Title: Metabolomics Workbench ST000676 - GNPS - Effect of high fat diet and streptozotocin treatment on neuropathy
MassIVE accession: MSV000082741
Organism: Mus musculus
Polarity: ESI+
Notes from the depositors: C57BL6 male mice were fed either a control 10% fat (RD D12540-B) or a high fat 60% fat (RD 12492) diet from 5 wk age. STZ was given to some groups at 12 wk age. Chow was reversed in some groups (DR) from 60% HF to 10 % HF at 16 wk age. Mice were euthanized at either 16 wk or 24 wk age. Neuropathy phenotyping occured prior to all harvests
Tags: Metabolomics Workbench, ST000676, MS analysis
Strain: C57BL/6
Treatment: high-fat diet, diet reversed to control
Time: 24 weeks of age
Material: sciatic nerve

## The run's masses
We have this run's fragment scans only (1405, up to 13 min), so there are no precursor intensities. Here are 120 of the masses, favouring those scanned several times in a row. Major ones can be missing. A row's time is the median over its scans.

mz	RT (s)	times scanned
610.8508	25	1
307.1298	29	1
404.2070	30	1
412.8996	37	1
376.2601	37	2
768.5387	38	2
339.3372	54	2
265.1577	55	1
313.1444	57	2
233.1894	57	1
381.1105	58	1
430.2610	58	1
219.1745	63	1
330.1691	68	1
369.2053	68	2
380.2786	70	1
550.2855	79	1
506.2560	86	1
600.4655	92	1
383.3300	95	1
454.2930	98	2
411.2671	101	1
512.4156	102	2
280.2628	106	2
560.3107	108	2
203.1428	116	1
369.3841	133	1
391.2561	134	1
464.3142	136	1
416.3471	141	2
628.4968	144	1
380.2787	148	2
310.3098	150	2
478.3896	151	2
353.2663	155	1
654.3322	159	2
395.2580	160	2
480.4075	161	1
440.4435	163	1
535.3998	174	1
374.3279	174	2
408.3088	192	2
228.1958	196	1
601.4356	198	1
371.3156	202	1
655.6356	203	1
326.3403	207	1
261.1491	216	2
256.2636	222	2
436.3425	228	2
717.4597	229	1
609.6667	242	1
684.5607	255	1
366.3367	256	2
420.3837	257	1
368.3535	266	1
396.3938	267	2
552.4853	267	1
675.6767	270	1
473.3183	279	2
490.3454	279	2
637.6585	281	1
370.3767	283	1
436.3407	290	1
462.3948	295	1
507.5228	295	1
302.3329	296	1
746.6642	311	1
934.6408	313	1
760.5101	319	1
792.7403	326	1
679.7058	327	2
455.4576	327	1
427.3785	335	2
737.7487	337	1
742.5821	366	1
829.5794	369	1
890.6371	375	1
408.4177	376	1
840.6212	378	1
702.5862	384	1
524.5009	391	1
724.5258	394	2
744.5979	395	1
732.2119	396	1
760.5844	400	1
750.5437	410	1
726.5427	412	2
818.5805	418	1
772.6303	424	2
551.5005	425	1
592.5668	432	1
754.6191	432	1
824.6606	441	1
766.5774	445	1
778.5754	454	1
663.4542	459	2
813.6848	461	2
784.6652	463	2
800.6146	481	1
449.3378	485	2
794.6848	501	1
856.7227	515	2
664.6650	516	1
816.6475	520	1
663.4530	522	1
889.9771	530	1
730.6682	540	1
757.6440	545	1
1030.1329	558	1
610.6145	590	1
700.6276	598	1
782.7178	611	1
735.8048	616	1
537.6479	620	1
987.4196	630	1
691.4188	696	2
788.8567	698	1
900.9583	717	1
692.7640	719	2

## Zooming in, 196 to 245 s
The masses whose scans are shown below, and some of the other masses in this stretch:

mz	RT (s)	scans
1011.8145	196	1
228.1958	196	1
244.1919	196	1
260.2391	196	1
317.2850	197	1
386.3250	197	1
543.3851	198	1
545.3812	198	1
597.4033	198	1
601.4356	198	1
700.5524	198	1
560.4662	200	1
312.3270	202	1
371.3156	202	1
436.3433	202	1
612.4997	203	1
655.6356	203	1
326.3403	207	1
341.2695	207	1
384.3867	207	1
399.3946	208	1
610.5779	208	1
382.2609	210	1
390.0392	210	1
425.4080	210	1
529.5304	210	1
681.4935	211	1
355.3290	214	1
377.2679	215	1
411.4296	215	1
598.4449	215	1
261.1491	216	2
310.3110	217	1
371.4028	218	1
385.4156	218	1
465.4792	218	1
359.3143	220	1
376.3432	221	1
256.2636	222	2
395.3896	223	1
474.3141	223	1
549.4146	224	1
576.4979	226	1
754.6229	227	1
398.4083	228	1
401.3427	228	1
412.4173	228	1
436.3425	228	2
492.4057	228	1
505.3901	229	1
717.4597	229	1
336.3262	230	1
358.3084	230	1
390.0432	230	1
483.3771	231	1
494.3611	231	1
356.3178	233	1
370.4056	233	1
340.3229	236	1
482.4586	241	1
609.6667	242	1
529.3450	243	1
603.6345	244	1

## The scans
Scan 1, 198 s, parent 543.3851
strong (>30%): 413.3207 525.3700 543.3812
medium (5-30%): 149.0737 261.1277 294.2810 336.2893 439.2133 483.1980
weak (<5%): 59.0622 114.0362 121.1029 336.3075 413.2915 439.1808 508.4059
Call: Likely formula C29H54N2O5S ([M+H]+, ion C29H55N2O5S+). Estimated probability 0.93.
Peak formulas, by exact mass: 149.0737 C5H13N2OS+; 294.2810 C19H36NO+; 336.2893 C21H38NO2+; 413.3207 C23H45N2O2S+; 525.3700 C29H53N2O4S+; 543.3812 C29H55N2O5S+ precursor
Structure candidates for C29H54N2O5S [M+H]+, most likely first: CCCCCCCCC=CCCCCCCCC(=O)SCCNC(=O)CCNC(=O)C(O)C(C)(C)CO (in silico): 0.17; not listed: 0.83

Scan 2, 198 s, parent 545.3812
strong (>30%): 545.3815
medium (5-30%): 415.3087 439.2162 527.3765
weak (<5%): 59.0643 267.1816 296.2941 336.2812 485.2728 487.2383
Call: Best ion formula, uncertain: C29H55N2O5S+. The selected precursor is its M+2 isotope peak.

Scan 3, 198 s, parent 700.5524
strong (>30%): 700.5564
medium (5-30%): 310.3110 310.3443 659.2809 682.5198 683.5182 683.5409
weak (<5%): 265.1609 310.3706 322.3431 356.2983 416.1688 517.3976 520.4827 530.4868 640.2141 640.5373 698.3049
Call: Best ion formula, uncertain: C36H78NO11+. This scan alone may not settle the call.

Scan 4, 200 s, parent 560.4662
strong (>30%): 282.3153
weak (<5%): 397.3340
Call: Tentative formulas, best first: C35H62NO4+ 0.61. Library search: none.

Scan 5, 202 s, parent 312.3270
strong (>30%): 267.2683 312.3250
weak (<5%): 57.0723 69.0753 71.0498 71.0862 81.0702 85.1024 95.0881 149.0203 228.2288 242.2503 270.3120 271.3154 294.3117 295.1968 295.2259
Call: The ion is C20H42NO+. Estimated probability 0.99.
Peak formulas, by exact mass: 267.2683 C18H35O+; 312.3250 C20H42NO+ precursor

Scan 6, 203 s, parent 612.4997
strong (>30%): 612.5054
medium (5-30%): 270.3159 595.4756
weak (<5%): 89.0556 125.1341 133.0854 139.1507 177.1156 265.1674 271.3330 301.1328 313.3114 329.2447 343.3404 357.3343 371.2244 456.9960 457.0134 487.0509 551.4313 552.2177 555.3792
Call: Best ion formula, uncertain: C32H70NO9+. This scan alone may not settle the call. Estimated probability 0.69.
Peak formulas, by exact mass: 177.1156 C11H15NO+•; 270.3159 C18H40N+; 595.4756 C32H67O9+; 612.5054 C32H70NO9+ precursor

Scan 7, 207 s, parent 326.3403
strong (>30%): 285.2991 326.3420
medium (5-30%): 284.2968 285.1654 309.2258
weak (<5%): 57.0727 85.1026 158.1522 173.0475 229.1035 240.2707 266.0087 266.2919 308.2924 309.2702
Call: The ion is C21H44NO+.

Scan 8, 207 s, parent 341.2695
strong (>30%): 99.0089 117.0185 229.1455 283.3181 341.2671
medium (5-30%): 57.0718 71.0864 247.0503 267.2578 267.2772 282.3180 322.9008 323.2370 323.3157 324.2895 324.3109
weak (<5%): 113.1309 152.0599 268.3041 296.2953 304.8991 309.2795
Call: Likely formula C20H36O4 ([M+H]+, ion C20H37O4+). Estimated probability 0.96.
Peak formulas, by exact mass: 71.0864 C5H11+; 99.0089 C4H3O3+; 117.0185 C4H5O4+; 341.2671 C20H37O4+ precursor

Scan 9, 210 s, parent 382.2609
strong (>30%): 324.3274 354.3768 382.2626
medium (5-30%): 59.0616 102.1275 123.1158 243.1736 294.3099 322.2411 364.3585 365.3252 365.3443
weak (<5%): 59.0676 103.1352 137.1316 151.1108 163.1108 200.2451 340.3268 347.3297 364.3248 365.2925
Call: Losses from the precursor: C2H4O2 to 322.2411. By mass alone: 102.1275 C6H16N+. No confident formula. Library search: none.

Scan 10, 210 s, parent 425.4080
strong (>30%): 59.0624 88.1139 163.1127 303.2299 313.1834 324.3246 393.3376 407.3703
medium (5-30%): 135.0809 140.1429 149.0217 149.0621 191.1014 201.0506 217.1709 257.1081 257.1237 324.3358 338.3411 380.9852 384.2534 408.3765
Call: By mass alone: 163.1127 C11H15O+, 140.1429 C9H18N+, 135.0809 C9H11O+. No confident formula. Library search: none.

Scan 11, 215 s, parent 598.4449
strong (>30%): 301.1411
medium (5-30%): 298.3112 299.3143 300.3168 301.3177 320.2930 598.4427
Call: Tentative formulas, best first: C30H65NO8P+ 0.12. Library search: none.

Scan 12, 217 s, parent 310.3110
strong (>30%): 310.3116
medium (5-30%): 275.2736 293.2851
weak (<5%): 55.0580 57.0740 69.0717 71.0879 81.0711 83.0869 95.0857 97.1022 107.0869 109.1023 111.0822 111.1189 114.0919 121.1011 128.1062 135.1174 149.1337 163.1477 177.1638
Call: The ion is C20H40NO+. Estimated probability 0.99. Likely class: Fatty Acyls.
Peak formulas, by exact mass: 95.0857 C7H11+; 97.1022 C7H13+; 109.1023 C8H13+; 114.0919 C6H12NO+; 121.1011 C9H13+; 128.1062 C7H14NO+; 135.1174 C10H15+; 149.1337 C11H17+; 163.1477 C12H19+; 275.2736 C20H35+; 293.2851 C20H37O+; 310.3116 C20H40NO+ precursor

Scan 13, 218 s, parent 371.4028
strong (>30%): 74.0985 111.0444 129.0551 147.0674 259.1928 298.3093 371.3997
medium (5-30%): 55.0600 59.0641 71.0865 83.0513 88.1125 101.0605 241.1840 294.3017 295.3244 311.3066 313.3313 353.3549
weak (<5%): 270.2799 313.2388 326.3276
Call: By mass alone: 129.0551 C6H9O3+, 101.0605 C5H9O2+, 88.1125 C5H14N+, 71.0865 C5H11+. No confident formula. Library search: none.

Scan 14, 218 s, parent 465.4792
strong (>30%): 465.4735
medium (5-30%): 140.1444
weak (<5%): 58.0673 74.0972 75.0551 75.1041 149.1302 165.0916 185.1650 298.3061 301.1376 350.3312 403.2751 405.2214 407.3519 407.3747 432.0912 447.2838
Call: By mass alone: 140.1444 C9H18N+, 75.0551 C2H7N2O+, 74.0972 C4H12N+. Tentative formulas, best first: C30H61N2O+ 0.23. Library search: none.

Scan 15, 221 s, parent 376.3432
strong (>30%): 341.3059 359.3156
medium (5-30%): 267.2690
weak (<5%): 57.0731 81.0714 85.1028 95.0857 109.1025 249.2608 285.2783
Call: Likely formula C21H42O4 ([M+NH4]+, ion C21H46NO4+). Estimated probability 1.00.
Peak formulas, by exact mass: 267.2690 C18H35O+; 285.2783 C18H37O2+; 341.3059 C21H41O3+; 359.3156 C21H43O4+

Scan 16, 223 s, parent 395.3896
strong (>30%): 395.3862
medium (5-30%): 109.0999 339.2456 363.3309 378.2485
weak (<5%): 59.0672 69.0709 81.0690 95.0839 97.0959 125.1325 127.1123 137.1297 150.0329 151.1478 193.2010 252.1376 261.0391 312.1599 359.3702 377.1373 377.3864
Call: Best ion formula, uncertain: C26H51O2+.

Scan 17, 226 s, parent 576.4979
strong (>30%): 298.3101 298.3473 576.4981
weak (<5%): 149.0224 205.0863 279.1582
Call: The ion is C36H66NO4+. This scan alone may not settle the call. Estimated probability 0.92.
Peak formulas, by exact mass: 279.1582 C16H23O4+; 298.3101 C19H40NO+; 298.3473 C20H44N+; 576.4981 C36H66NO4+ precursor

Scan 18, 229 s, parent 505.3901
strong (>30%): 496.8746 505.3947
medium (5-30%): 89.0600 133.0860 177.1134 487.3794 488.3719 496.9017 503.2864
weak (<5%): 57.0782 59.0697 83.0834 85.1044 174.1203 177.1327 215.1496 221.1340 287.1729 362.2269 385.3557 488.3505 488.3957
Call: Losses from the precursor: H2O to 487.3794. By mass alone: 89.0600 C4H9O2+. No confident formula. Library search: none.

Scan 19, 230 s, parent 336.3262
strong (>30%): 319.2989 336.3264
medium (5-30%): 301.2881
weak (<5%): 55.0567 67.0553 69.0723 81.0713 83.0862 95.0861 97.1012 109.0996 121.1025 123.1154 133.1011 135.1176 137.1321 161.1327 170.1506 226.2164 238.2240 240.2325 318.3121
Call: The ion is C22H42NO+. Estimated probability 0.99.
Peak formulas, by exact mass: 67.0553 C5H7+; 83.0862 C6H11+; 95.0861 C7H11+; 97.1012 C7H13+; 133.1011 C10H13+; 135.1176 C10H15+; 137.1321 C10H17+; 161.1327 C12H17+; 240.2325 C15H30NO+; 301.2881 C22H37+; 319.2989 C22H39O+; 336.3264 C22H42NO+ precursor

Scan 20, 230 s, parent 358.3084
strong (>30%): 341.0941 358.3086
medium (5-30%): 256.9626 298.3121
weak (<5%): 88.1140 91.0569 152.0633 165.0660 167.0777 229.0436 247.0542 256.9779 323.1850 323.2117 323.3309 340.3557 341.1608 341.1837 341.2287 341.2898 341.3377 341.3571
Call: Best ion formula, uncertain: C22H41NNaO+. This ion alone may not settle the call.

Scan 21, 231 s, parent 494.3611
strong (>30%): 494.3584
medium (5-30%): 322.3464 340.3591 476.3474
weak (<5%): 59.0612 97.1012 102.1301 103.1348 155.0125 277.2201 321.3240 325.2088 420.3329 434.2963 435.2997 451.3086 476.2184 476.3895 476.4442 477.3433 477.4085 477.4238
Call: Probably LPE O-20:1, C25H52NO6P, as [M+H]+. This scan alone may not settle the call. Estimated probability 0.81.
Peak formulas, by exact mass: 322.3464 C22H44N+; 340.3591 C22H46NO+; 476.3474 C25H51NO5P+; 494.3584 C25H53NO6P+ precursor

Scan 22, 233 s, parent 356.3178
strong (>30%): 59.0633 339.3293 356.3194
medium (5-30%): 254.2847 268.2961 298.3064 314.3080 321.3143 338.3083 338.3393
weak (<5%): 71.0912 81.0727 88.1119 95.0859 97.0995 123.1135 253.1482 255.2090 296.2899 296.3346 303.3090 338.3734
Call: Best ion formula, uncertain: C21H42NO3+.

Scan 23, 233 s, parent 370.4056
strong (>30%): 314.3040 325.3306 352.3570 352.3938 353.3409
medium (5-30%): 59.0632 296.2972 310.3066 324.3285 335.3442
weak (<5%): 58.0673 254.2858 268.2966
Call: Likely formula C24H51NO ([M+H]+, ion C24H52NO+).

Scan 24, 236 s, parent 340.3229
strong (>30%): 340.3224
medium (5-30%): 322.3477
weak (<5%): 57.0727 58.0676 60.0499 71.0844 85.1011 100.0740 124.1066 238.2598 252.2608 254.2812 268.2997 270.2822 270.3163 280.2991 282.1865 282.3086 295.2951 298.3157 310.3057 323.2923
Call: Best ion formula, uncertain: C21H42NO2+. This scan alone may not settle the call.

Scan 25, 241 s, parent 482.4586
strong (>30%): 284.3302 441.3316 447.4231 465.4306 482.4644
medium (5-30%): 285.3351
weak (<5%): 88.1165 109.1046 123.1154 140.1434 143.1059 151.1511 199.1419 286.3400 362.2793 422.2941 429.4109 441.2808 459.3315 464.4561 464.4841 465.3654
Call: Losses from the precursor: NH3 to 465.4306, H2O + NH3 to 447.4231. No confident formula. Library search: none.

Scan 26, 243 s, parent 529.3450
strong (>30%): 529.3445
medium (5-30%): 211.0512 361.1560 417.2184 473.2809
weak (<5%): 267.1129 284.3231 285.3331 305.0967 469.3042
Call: Best ion formula, uncertain: C32H50O4P+. Estimated probability 0.52.
Peak formulas, by exact mass: 211.0512 C10H12O3P+; 361.1560 C20H26O4P+; 417.2184 C24H34O4P+; 473.2809 C28H42O4P+; 529.3445 C32H50O4P+ precursor

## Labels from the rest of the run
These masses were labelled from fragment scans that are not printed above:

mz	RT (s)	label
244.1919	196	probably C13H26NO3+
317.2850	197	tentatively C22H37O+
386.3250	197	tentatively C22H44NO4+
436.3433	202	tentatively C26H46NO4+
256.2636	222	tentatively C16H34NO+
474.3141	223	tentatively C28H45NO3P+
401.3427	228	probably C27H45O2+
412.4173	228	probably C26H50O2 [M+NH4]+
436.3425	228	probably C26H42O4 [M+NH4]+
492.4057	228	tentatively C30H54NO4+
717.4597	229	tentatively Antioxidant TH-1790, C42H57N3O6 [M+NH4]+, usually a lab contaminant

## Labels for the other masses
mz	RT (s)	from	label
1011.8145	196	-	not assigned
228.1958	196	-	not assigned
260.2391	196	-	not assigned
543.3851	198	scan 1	probably C29H54N2O5S [M+H]+
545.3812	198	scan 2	perhaps an isotope peak of C29H55N2O5S+
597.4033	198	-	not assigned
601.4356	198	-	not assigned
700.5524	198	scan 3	tentatively C36H78NO11+
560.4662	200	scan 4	not assigned
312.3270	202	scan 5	C20H42NO+
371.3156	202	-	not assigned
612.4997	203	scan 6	tentatively C32H70NO9+
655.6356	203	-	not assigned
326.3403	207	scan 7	probably C21H44NO+
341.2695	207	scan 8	probably C20H36O4 [M+H]+
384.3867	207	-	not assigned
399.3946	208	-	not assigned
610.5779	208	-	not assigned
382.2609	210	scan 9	not assigned
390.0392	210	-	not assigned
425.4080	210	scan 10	not assigned
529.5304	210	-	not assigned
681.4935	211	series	likely a PEG-type polymer or detergent, in a series with steps of C2H4O
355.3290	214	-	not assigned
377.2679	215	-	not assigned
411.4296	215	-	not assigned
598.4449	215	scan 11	not assigned
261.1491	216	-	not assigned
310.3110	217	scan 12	C20H40NO+
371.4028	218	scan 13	not assigned
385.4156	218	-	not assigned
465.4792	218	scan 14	not assigned
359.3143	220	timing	probably [M+H]+ of the molecule that gives 376.3432 (C21H42O4)
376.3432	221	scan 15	probably C21H42O4 [M+NH4]+
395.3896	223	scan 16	tentatively C26H51O2+
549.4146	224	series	likely a PEG-type polymer or detergent, in a series with steps of C2H4O
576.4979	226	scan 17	probably C36H66NO4+
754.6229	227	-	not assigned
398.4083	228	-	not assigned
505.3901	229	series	likely a PEG-type polymer or detergent, in a series with steps of C2H4O
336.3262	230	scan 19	C22H42NO+
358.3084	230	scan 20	tentatively C22H41NNaO+
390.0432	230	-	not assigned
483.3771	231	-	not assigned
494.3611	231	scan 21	likely LPE O-20:1, C25H52NO6P [M+H]+
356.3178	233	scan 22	tentatively C21H42NO3+
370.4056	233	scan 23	probably C24H51NO [M+H]+
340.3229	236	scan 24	tentatively C21H42NO2+
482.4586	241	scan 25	not assigned
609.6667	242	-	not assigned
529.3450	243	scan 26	tentatively C32H50O4P+
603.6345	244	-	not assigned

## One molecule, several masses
- At 221 s, 2 masses probably come from one molecule, C21H42O4: 376.3432 [M+NH4]+ and 359.3143 [M+H]+.